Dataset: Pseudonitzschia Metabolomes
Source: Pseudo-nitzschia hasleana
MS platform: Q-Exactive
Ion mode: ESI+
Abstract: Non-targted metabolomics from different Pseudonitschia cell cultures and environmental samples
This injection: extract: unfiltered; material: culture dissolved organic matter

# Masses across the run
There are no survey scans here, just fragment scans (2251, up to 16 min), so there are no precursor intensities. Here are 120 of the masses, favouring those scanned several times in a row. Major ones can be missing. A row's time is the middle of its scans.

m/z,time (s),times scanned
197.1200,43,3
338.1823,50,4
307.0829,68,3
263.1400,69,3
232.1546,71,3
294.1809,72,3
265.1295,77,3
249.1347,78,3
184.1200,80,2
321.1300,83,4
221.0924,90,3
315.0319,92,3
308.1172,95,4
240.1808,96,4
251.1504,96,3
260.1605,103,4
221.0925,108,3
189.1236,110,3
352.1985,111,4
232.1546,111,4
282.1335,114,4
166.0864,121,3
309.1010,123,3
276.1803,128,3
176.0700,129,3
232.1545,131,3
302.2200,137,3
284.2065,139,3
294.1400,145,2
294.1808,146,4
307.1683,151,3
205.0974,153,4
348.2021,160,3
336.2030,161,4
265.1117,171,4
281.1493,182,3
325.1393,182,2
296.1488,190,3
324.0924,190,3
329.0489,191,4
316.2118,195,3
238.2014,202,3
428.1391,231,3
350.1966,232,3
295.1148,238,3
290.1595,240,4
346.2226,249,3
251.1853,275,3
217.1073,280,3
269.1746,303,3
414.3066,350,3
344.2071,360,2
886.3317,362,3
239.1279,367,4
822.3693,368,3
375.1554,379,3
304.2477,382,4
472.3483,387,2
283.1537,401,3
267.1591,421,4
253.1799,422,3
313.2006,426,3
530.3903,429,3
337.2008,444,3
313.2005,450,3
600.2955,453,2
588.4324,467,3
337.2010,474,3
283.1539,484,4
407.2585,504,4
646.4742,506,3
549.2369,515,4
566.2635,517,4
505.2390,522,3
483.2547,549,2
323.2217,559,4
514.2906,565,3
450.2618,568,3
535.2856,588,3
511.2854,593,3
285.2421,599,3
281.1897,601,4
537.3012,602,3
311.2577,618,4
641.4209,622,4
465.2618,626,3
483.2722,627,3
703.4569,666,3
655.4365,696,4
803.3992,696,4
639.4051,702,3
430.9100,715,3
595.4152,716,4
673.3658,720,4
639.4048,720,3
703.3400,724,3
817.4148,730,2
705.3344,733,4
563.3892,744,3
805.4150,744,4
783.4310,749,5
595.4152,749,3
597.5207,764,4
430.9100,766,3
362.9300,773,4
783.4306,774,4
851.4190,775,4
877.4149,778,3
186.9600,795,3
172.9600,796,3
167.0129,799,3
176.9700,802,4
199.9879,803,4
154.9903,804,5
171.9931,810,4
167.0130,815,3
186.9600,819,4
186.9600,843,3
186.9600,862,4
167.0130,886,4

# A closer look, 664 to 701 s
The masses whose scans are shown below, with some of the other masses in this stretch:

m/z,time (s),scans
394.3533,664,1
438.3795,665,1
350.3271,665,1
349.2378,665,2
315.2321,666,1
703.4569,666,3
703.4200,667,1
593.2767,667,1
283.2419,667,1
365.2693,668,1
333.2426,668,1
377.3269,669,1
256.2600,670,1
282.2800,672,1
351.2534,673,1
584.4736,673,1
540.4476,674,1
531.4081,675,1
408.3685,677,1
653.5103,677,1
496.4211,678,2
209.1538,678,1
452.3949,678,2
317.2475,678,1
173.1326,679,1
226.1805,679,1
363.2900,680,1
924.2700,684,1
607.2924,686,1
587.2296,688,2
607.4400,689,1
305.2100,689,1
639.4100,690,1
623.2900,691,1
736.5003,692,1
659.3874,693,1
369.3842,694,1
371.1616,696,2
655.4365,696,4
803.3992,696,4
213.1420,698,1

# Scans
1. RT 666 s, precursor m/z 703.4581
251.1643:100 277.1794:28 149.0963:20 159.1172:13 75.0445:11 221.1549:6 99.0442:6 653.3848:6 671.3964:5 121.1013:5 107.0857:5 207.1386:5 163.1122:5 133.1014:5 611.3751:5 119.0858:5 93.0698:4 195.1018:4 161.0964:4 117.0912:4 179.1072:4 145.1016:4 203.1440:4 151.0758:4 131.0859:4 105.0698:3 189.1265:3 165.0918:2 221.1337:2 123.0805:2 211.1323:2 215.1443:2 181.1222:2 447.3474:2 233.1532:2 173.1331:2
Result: Small ions: 163.1122 C11H15O+, 159.1172 C12H15+, 149.0963 C10H13O+, 121.1013 C9H13+, 107.0857 C8H11+, 99.0442 C5H7O2+, 75.0445 C3H7O2+. Tentative formulas, best first: C44H63O7+, score 0.46. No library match.

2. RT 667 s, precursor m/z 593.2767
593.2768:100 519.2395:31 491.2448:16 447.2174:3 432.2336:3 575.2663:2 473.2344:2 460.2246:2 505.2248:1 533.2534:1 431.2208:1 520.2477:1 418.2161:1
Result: C35H37N4O5+; most likely C35H36N4O5 as [M+H]+. No structure assigned. Class: Tetrapyrroles and derivatives.
Fragment ions:
  432.2336 C31H30NO+
  460.2246 C27H30N3O4+
  491.2448 C31H31N4O2+
  519.2395 C32H31N4O3+ loss of C3H6O2
  575.2663 C35H35N4O4+ loss of H2O
  593.2768 C35H37N4O5+ precursor

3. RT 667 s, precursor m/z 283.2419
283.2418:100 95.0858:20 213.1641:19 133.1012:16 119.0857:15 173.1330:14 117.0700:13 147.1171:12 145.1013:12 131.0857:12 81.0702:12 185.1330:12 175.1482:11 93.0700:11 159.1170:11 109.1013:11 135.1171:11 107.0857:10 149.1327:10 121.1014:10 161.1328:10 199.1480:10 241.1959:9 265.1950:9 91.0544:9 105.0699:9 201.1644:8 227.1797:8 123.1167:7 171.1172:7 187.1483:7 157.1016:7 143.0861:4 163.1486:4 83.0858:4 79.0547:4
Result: Ion formula C21H31+; adduct and structure open.
Possible structures for C21H34O2 [M+H-2H2O]+ (probability):
  C=CC1CCC2C3C(O)CC4CC(O)CCC4(C)C3CCC12C (0.13)
  C=CC1CCC2C3CCC4CC(O)CCC4(C)C3CC(O)C12C (0.07)
  not listed (0.80)
Fragment ions:
  79.0547 C6H7+
  81.0702 C6H9+
  83.0858 C6H11+
  91.0544 C7H7+
  93.0700 C7H9+
  95.0858 C7H11+
  105.0699 C8H9+
  107.0857 C8H11+
  109.1013 C8H13+
  117.0700 C9H9+
  119.0857 C9H11+
  121.1014 C9H13+
  123.1167 C9H15+
  131.0857 C10H11+
  133.1012 C10H13+
  135.1171 C10H15+
  143.0861 C11H11+
  145.1013 C11H13+
  147.1171 C11H15+
  149.1327 C11H17+
  157.1016 C12H13+
  159.1170 C12H15+
  161.1328 C12H17+
  163.1486 C12H19+
  171.1172 C13H15+
  173.1330 C13H17+
  175.1482 C13H19+
  185.1330 C14H17+ loss of C7H14
  187.1483 C14H19+ loss of C7H12
  199.1480 C15H19+ loss of C6H12
  201.1644 C15H21+ loss of C6H10
  213.1641 C16H21+ loss of C5H10
  227.1797 C17H23+ loss of C4H8
  241.1959 C18H25+ loss of C3H6
  283.2418 C21H31+ precursor

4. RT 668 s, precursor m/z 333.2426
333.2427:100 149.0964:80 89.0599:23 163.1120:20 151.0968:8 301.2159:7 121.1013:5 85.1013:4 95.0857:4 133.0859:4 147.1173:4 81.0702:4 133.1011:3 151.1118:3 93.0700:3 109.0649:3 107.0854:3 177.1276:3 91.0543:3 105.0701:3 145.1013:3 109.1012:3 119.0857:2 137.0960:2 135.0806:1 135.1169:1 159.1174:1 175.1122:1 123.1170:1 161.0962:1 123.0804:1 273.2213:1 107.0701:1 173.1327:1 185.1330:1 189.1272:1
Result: Ion formula C21H33O3+; adduct and structure open.
Fragment ions:
  81.0702 C6H9+
  85.1013 C6H13+
  93.0700 C7H9+
  95.0857 C7H11+
  121.1013 C9H13+
  133.1011 C10H13+
  147.1173 C11H15+
  149.0964 C10H13O+
  151.1118 C10H15O+
  163.1120 C11H15O+
  301.2159 C20H29O2+ loss of CH4O
  333.2427 C21H33O3+ precursor

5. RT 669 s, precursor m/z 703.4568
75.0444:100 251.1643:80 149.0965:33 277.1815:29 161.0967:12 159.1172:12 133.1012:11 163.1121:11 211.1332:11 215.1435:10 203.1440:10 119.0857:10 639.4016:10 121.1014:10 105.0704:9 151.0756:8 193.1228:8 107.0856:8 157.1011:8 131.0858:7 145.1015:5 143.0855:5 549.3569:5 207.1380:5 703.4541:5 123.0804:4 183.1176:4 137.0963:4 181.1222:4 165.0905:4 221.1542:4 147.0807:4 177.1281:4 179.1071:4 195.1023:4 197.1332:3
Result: Small ions: 163.1121 C11H15O+, 159.1172 C12H15+, 157.1011 C12H13+, 151.0756 C9H11O2+, 149.0965 C10H13O+, 133.1012 C10H13+, 131.0858 C10H11+, 121.1014 C9H13+, 119.0857 C9H11+, 107.0856 C8H11+, 105.0704 C8H9+, 75.0444 C3H7O2+. No confident formula. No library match.

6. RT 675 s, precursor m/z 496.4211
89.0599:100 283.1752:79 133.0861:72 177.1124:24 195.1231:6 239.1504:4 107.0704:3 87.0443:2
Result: C26H58NO7+; most likely C26H54O7 as [M+NH4]+. No structure assigned. Class: Organooxygen compounds.
Fragment ions:
  195.1231 C8H19O5+
  283.1752 C12H27O7+

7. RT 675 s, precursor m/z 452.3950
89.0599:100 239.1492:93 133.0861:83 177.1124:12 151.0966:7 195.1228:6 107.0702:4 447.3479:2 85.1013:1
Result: [M+NH4]+ of C24H50O6; probably CCCCCCCCCCCCCCOCCOCCOCCOCCOCCO or a near isomer. Class: Organooxygen compounds.
Fragment ions:
  151.0966 C6H15O4+
  195.1228 C8H19O5+
  239.1492 C10H23O6+

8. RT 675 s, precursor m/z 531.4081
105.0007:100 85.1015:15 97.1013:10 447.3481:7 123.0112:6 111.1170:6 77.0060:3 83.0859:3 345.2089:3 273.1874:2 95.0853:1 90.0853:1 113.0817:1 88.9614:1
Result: C30H59O5S+; most likely C30H58O5S as [M+H]+. No structure assigned. Class: Carboxylic acids and derivatives.
Possible structures for C30H58O5S [M+H]+ (probability):
  Didodecyl 3,3'-sulphinylbispropionate, CCCCCCCCCCCCOC(=O)CC[S+]([O-])CCC(=O)OCCCCCCCCCCCC (0.44)
  CCCCCCCCCCCCOC(=O)CCSCCC(=O)OCCCCCCC(O)CCCCC (0.04)
  CCCCCCCCCCCCOC(=O)CCSCC(O)C(=O)OCCCCCCCCCCCC (0.03)
  CCCCCCCCCCCCOC(=O)CCSCCC(=O)OCCCCCCCCCCCCO (in silico) (0.03)
  not listed (0.46)
Fragment ions:
  85.1015 C6H13+
  97.1013 C7H13+
  105.0007 C3H5O2S+
  111.1170 C8H15+
  123.0112 C3H7O3S+

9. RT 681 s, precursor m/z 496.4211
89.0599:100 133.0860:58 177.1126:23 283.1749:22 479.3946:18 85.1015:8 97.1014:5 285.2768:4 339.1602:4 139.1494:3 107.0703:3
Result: [M+NH4]+ of C26H54O7; a weak lead is 3,6,9,12,15,18-Hexaoxadotriacontan-1-ol, CCCCCCCCCCCCCCOCCOCCOCCOCCOCCOCCO or something close to it. Class: Organooxygen compounds.
Fragment ions:
  85.1015 C6H13+
  97.1014 C7H13+
  283.1749 C12H27O7+
  479.3946 C26H55O7+ loss of NH3

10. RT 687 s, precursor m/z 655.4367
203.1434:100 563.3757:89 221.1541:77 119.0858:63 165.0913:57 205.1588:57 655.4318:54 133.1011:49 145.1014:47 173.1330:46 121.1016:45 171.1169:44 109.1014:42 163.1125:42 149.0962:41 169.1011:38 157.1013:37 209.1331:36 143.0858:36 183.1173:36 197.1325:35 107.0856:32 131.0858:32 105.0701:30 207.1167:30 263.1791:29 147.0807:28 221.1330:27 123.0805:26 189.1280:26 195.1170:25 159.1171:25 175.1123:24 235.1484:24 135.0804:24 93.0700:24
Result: Tentative formulas, best first: C43H59O5+, score 0.67. If right, neutral C43H58O5, [M+H]+. If C43H59O5+: fragment formulas: 563.3757 C36H51O5+, 263.1791 C20H23+, 235.1484 C18H19+, 221.1541 C14H21O2+, 221.1330 C17H17+, 209.1331 C16H17+, 207.1167 C16H15+, 205.1588 C14H21O+, 203.1434 C14H19O+, 197.1325 C15H17+, 195.1170 C15H15+, 189.1280 C13H17O+, 183.1173 C14H15+, 175.1123 C12H15O+, 173.1330 C13H17+, 171.1169 C13H15+, 169.1011 C13H13+, 165.0913 C10H13O2+, 163.1125 C11H15O+, 159.1171 C12H15+, 157.1013 C12H13+, 149.0962 C10H13O+, 147.0807 C10H11O+, 145.1014 C11H13+, 143.0858 C11H11+, 135.0804 C9H11O+, 133.1011 C10H13+, 131.0858 C10H11+, 123.0805 C8H11O+, 121.1016 C9H13+, 119.0858 C9H11+, 109.1014 C8H13+, 107.0856 C8H11+, 105.0701 C8H9+, 93.0700 C7H9+. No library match. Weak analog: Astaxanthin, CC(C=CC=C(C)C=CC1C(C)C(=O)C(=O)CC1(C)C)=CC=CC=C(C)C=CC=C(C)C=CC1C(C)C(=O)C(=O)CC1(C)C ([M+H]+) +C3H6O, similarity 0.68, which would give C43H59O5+.

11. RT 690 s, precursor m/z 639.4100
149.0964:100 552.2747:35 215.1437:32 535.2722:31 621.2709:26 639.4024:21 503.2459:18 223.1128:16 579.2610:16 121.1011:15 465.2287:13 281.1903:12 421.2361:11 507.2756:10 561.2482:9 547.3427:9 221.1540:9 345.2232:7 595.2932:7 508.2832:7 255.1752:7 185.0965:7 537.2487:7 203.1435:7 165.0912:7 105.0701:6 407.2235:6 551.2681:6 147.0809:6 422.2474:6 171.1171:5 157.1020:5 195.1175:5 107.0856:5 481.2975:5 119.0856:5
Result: Small ions: 171.1171 C13H15+, 157.1020 C12H13+, 149.0964 C10H13O+, 121.1011 C9H13+, 105.0701 C8H9+. No confident formula. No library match.

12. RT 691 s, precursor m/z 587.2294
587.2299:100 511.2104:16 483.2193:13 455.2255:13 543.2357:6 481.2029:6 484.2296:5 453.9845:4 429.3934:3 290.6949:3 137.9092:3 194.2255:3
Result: Best ion formula, uncertain: C35H31N4O5+. This scan alone may not settle the call.

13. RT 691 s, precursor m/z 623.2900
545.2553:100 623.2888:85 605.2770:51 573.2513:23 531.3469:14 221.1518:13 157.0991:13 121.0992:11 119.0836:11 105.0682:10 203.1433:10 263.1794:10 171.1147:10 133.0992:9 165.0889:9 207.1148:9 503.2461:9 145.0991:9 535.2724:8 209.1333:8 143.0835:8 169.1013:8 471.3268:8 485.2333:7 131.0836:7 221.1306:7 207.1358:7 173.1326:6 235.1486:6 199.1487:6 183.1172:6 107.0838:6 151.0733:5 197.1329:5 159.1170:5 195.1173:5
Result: Small ions: 173.1326 C13H17+, 169.1013 C13H13+, 159.1170 C12H15+. No confident formula. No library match.

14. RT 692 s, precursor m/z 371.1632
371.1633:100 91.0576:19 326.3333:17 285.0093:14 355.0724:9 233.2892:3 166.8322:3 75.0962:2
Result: Reads as siloxane background ion.

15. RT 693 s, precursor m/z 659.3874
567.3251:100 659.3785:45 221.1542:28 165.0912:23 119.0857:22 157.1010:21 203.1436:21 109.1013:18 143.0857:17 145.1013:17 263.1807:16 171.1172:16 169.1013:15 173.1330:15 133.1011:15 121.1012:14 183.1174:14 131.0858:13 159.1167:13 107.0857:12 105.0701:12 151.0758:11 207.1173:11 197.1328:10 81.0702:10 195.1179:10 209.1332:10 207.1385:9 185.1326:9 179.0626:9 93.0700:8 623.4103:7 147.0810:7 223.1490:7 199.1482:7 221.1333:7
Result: Small ions: 173.1330 C13H17+, 171.1172 C13H15+, 169.1013 C13H13+, 159.1167 C12H15+, 157.1010 C12H13+, 151.0758 C9H11O2+, 145.1013 C11H13+, 143.0857 C11H11+, 133.1011 C10H13+, 131.0858 C10H11+, 121.1012 C9H13+, 119.0857 C9H11+, 109.1013 C8H13+, 107.0857 C8H11+, 105.0701 C8H9+, 93.0700 C7H9+, 81.0702 C6H9+. No confident formula. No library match.

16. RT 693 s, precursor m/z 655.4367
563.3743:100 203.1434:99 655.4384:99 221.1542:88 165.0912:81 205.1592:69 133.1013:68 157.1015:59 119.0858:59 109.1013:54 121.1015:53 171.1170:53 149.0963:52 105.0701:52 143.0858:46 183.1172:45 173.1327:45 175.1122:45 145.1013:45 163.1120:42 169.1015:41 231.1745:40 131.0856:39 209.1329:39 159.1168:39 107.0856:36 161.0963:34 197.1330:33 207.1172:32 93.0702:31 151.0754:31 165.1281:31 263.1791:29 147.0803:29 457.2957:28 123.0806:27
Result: Best ion formula, uncertain: C43H59O5+.
Fragment ions:
  93.0702 C7H9+
  105.0701 C8H9+
  107.0856 C8H11+
  109.1013 C8H13+
  119.0858 C9H11+
  121.1015 C9H13+
  123.0806 C8H11O+
  131.0856 C10H11+
  133.1013 C10H13+
  143.0858 C11H11+
  145.1013 C11H13+
  147.0803 C10H11O+
  149.0963 C10H13O+
  151.0754 C9H11O2+
  157.1015 C12H13+
  159.1168 C12H15+
  161.0963 C11H13O+
  163.1120 C11H15O+
  165.0912 C10H13O2+
  165.1281 C11H17O+
  169.1015 C13H13+
  171.1170 C13H15+
  173.1327 C13H17+
  175.1122 C12H15O+
  183.1172 C14H15+
  197.1330 C15H17+
  203.1434 C14H19O+
  205.1592 C14H21O+
  207.1172 C16H15+
  209.1329 C16H17+
  221.1542 C14H21O2+
  231.1745 C16H23O+
  263.1791 C20H23+
  457.2957 C28H41O5+
  563.3743 C36H51O5+ loss of C7H8
  655.4384 C43H59O5+ precursor

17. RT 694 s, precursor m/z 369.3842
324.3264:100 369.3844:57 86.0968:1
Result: [M+H]+ of C23H48N2O; probably Stearamidopropyl dimethylamine, CCCCCCCCCCCCCCCCCC(=O)NCCCN(C)C or a near isomer. Class: Fatty Acyls.
Fragment ions:
  324.3264 C21H42NO+ loss of C2H7N
  369.3844 C23H49N2O+ precursor

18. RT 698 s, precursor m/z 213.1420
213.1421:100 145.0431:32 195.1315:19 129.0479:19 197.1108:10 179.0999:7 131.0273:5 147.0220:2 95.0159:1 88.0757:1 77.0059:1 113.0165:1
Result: Best ion formula, uncertain: C11H21N2S+. Another ion of the same compound would help confirm this.

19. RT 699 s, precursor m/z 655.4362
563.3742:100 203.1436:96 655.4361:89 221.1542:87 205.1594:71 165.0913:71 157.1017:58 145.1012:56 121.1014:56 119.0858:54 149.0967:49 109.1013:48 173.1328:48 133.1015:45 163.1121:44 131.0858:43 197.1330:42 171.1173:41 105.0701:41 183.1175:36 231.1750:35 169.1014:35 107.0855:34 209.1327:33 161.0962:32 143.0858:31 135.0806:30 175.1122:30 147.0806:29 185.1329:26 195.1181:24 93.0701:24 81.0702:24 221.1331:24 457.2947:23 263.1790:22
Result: Best ion formula, uncertain: C43H59O5+.
Fragment ions:
  81.0702 C6H9+
  93.0701 C7H9+
  105.0701 C8H9+
  107.0855 C8H11+
  109.1013 C8H13+
  119.0858 C9H11+
  121.1014 C9H13+
  131.0858 C10H11+
  133.1015 C10H13+
  135.0806 C9H11O+
  143.0858 C11H11+
  145.1012 C11H13+
  147.0806 C10H11O+
  149.0967 C10H13O+
  157.1017 C12H13+
  161.0962 C11H13O+
  163.1121 C11H15O+
  165.0913 C10H13O2+
  169.1014 C13H13+
  171.1173 C13H15+
  173.1328 C13H17+
  175.1122 C12H15O+
  183.1175 C14H15+
  185.1329 C14H17+
  197.1330 C15H17+
  203.1436 C14H19O+
  205.1594 C14H21O+
  209.1327 C16H17+
  221.1331 C17H17+
  221.1542 C14H21O2+
  231.1750 C16H23O+
  263.1790 C20H23+
  457.2947 C28H41O5+
  563.3742 C36H51O5+ loss of C7H8
  655.4361 C43H59O5+ precursor

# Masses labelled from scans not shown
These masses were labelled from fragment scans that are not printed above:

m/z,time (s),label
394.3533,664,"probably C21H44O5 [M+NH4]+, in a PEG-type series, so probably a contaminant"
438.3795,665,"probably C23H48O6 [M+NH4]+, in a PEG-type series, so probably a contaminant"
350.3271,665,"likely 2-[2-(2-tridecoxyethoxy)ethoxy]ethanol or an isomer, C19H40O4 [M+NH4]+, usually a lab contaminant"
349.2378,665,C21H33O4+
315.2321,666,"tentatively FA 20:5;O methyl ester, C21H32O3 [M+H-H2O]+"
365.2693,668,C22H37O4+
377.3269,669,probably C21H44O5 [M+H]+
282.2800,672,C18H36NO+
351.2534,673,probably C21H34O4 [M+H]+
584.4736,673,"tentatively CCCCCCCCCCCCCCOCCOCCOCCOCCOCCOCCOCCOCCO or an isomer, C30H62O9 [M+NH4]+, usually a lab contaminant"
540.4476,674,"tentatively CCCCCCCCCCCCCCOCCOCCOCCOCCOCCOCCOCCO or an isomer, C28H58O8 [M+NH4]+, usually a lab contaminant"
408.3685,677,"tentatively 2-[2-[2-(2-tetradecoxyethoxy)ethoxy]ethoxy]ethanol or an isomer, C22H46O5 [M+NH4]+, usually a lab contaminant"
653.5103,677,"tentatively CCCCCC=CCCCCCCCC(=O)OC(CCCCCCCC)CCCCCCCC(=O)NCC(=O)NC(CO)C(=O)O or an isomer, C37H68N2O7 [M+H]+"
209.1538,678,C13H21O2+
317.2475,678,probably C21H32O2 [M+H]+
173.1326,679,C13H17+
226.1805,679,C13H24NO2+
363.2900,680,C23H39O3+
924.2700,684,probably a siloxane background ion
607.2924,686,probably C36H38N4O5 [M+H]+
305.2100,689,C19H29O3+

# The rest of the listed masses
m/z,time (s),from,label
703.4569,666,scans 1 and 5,unlabelled
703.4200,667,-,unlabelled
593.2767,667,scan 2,probably C35H36N4O5 [M+H]+
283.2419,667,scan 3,C21H31+
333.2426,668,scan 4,C21H33O3+
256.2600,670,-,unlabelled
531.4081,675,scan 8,probably C30H58O5S [M+H]+
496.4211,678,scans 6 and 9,"tentatively 3,6,9,12,15,18-Hexaoxadotriacontan-1-ol or an isomer, C26H54O7 [M+NH4]+, usually a lab contaminant"
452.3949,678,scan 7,"likely CCCCCCCCCCCCCCOCCOCCOCCOCCOCCO or an isomer, C24H50O6 [M+NH4]+, usually a lab contaminant"
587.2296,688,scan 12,tentatively C35H31N4O5+
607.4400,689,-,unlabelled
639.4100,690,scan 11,unlabelled
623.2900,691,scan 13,unlabelled
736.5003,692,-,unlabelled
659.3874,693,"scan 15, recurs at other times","unlabelled (perhaps background, or a peak's tail)"
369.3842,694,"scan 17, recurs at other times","likely Stearamidopropyl dimethylamine or an isomer, C23H48N2O [M+H]+, usually a lab contaminant (perhaps background, or a peak's tail)"
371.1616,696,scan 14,probably a siloxane background ion
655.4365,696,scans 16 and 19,tentatively C43H59O5+
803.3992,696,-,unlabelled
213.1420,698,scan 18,tentatively C11H21N2S+